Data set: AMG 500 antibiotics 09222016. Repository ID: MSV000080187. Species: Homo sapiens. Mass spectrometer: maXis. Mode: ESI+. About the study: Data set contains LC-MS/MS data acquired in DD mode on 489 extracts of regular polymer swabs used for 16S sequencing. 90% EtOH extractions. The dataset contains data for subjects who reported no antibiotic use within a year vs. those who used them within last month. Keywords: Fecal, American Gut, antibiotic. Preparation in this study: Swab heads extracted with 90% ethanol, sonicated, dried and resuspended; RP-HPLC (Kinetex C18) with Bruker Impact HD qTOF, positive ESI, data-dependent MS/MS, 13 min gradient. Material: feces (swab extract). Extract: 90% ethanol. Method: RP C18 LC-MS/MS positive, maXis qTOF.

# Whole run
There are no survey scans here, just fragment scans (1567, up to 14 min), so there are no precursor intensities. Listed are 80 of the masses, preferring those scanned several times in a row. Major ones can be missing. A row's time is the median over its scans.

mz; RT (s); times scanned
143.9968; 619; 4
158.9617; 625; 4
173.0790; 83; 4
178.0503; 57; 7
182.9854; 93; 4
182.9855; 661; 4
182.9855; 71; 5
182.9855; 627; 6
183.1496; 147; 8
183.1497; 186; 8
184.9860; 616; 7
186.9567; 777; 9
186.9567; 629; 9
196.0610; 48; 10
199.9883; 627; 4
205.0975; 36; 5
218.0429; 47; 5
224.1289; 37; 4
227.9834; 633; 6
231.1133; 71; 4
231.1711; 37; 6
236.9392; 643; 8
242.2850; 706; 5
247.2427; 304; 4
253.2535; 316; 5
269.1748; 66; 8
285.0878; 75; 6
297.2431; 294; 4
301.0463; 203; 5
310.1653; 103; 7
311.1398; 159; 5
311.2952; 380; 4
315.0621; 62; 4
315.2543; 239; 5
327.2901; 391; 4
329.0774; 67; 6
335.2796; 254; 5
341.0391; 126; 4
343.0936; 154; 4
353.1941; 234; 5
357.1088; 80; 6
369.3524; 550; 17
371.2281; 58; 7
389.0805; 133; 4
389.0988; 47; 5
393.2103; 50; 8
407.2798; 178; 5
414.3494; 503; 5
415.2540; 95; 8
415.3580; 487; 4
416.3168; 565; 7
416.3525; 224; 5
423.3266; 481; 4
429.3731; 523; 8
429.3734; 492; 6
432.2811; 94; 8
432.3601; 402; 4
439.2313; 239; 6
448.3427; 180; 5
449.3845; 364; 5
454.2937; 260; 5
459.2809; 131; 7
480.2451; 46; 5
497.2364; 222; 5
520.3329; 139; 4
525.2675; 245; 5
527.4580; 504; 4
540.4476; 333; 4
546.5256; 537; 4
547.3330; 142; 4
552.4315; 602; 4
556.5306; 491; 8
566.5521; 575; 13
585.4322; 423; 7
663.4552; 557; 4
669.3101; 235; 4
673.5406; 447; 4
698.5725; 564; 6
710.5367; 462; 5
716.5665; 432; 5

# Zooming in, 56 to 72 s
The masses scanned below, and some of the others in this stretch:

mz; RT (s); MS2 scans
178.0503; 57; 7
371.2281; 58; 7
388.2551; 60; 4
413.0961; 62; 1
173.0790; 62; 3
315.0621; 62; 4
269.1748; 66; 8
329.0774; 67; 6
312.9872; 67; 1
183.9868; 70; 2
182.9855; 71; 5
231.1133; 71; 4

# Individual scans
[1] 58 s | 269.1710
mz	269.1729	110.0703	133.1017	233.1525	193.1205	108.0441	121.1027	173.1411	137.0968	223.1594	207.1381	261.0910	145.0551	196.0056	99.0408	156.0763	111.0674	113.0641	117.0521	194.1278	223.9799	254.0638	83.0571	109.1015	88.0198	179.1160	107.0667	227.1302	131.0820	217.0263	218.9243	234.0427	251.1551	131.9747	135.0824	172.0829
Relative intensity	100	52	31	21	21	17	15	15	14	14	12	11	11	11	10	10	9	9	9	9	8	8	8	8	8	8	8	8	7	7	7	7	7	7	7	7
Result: By mass alone: 156.0763 C6H10N3O2+. Formula: undetermined. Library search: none.

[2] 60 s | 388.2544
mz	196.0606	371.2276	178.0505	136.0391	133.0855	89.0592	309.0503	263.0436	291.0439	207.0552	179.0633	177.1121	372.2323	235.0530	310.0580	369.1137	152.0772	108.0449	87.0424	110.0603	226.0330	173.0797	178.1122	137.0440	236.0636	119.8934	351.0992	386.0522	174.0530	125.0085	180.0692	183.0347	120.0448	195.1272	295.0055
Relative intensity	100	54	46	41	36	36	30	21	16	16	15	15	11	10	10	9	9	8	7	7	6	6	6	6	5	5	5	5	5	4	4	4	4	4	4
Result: The ion is C16H38NO9+.

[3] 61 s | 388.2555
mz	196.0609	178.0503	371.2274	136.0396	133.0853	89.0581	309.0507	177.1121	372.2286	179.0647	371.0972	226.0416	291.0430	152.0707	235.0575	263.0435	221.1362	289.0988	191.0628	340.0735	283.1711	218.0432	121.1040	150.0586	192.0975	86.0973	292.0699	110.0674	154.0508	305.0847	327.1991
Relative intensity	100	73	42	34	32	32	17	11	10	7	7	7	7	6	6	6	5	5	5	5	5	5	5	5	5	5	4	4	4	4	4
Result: The ion is C16H38NO9+.

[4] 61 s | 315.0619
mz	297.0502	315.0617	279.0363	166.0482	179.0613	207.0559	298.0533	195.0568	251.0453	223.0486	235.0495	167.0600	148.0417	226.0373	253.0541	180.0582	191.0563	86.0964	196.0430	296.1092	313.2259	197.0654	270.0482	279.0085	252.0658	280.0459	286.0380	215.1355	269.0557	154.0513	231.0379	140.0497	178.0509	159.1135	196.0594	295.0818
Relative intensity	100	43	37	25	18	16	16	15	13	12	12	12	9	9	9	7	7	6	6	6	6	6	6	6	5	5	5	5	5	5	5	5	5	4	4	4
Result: Likely formula C15H10N2O6 ([M+H]+, ion C15H11N2O6+). (p = 0.77).
Fragment ions:
- m/z 140.0497 C10H6N+ (loss of C5H5NO6)
- m/z 167.0600 C11H7N2+ (loss of C4H4O6)
- m/z 178.0509 C9H8NO3+ (loss of C6H3NO3)
- m/z 179.0613 C12H7N2+ (loss of C3H4O6)
- m/z 207.0559 C13H7N2O+ (loss of C2H4O5)
- m/z 223.0486 C13H7N2O2+ (loss of C2H4O4)
- m/z 269.0557 C14H9N2O4+ (loss of CH2O2)
- m/z 297.0502 C15H9N2O5+ (loss of H2O)
- m/z 315.0617 precursor

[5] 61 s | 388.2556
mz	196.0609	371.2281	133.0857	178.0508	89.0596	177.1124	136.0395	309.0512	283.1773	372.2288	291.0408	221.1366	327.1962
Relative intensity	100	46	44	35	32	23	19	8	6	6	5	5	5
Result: The ion is C16H38NO9+. (p = 0.96).
Fragment ions:
- m/z 89.0596 C4H9O2+
- m/z 133.0857 C6H13O3+
- m/z 177.1124 C8H17O4+
- m/z 371.2281 C16H35O9+ (loss of NH3)

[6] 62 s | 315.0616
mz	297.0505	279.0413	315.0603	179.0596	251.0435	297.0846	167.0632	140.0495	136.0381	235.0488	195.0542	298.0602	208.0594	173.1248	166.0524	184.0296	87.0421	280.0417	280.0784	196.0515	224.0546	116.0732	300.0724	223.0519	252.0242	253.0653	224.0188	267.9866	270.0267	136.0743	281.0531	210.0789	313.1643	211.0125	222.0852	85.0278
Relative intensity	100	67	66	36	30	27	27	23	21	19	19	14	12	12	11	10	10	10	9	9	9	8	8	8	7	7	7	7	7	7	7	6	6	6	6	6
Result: Likely formula C15H10N2O6 ([M+H]+, ion C15H11N2O6+). (p = 0.91).
Fragment ions:
- m/z 85.0278 C4H5O2+
- m/z 140.0495 C10H6N+ (loss of C5H5NO6)
- m/z 166.0524 C11H6N2+•
- m/z 179.0596 C12H7N2+ (loss of C3H4O6)
- m/z 195.0542 C12H7N2O+ (loss of C3H4O5)
- m/z 224.0188 C9H6NO6+ (loss of C6H5N)
- m/z 297.0505 C15H9N2O5+ (loss of H2O)
- m/z 298.0602 C15H10N2O5+•
- m/z 315.0603 precursor

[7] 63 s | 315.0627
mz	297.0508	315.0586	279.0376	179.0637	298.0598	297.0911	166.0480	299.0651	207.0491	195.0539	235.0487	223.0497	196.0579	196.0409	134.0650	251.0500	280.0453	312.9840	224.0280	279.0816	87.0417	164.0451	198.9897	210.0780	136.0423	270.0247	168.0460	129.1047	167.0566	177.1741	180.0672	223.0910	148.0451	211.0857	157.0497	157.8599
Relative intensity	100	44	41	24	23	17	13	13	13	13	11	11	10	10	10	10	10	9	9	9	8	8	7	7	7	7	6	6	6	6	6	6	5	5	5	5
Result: Best ion formula, uncertain: C15H11N2O6+. (p = 0.59).
Fragment ions:
- m/z 195.0539 C12H7N2O+ (loss of C3H4O5)
- m/z 223.0497 C13H7N2O2+ (loss of C2H4O4)
- m/z 297.0508 C15H9N2O5+ (loss of H2O)
- m/z 298.0598 C15H10N2O5+•
- m/z 315.0586 precursor

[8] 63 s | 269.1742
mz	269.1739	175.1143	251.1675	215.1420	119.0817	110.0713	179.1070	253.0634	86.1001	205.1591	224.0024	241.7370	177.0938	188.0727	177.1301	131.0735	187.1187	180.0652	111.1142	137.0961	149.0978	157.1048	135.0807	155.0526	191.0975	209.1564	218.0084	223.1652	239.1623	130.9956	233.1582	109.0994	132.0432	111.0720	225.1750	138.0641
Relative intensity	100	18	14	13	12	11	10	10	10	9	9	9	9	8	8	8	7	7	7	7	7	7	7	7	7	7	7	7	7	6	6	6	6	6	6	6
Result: Best ion formula, uncertain: C15H25O4+.

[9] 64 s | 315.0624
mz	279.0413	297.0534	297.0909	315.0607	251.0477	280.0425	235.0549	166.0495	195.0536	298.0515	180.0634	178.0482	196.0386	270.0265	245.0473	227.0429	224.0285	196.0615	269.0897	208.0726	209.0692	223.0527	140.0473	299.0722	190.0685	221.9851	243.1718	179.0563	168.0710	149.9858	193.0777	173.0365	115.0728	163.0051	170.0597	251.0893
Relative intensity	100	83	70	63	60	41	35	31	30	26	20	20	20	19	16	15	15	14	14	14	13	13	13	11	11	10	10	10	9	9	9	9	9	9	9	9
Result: Best ion formula, uncertain: C15H11N2O6+.

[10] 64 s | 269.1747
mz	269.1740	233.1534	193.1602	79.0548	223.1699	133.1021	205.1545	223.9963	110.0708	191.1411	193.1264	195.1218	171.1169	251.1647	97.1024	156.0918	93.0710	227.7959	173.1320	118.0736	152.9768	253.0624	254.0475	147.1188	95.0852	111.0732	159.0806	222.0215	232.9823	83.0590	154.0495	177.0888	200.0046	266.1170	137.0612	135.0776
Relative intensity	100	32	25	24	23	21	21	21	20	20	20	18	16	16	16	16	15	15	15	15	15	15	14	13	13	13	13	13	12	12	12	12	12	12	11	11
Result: The ion is C15H25O4+. This scan alone may not settle the call.

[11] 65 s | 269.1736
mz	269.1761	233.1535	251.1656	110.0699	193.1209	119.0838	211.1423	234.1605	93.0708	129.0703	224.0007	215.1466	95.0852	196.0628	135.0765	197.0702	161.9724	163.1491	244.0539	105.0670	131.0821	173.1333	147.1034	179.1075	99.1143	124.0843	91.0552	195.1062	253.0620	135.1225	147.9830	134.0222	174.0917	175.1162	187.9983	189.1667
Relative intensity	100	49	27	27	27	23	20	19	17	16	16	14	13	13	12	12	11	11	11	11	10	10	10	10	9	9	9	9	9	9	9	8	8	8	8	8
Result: By mass alone: 95.0852 C7H11+. Formula: undetermined. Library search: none.

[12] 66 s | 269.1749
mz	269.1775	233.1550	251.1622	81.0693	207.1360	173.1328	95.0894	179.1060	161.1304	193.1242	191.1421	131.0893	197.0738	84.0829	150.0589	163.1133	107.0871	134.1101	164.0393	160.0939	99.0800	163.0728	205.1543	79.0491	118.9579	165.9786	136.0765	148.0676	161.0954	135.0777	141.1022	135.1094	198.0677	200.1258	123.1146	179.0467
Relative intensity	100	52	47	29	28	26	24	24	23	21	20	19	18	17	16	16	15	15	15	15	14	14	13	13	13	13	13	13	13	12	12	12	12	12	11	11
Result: By mass alone: 81.0693 C6H9+. Formula: undetermined. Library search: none.

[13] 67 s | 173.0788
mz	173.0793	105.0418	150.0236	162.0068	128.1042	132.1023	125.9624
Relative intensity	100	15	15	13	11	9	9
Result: The ion is C6H14NaO4+. This ion alone may not settle the call.

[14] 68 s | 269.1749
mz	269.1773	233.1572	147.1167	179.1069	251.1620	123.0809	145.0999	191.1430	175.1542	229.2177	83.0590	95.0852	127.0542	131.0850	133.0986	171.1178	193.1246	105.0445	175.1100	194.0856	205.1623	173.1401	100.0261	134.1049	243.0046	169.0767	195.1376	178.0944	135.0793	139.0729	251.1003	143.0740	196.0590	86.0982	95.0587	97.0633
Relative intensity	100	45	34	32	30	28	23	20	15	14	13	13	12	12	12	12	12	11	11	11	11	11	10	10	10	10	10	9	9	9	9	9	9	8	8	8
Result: By mass alone: 147.1167 C11H15+, 123.0809 C8H11O+, 105.0445 C6H5N2+, 95.0852 C7H11+. Formula: undetermined. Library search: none.

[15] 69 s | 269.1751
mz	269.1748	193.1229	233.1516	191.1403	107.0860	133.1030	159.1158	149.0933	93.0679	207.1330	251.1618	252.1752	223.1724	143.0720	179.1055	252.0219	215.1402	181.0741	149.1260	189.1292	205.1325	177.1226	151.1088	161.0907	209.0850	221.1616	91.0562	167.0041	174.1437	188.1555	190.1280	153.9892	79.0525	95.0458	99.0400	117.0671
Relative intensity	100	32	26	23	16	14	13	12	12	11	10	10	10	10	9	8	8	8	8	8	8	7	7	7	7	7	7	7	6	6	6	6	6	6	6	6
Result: Likely formula C15H24O4 ([M+H]+, ion C15H25O4+).

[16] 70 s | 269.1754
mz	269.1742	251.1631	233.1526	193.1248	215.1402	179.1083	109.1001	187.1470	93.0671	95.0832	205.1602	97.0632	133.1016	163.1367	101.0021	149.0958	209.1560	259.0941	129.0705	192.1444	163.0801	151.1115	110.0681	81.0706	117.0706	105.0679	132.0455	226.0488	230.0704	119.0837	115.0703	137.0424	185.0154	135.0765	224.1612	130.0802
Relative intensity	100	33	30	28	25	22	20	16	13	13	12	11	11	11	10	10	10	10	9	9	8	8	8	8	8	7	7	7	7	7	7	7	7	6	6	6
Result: The ion is C15H25O4+.

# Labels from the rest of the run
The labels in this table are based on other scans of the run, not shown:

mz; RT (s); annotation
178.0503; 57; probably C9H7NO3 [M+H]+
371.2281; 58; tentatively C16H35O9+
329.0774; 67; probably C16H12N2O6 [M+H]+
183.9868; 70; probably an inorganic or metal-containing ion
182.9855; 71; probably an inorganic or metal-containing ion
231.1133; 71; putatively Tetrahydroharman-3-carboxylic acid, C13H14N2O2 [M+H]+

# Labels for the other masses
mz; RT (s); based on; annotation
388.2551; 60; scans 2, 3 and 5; probably C16H38NO9+
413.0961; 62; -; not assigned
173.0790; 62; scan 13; probably C6H14NaO4+
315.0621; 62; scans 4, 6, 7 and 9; probably C15H10N2O6 [M+H]+
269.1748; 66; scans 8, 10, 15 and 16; probably C15H24O4 [M+H]+
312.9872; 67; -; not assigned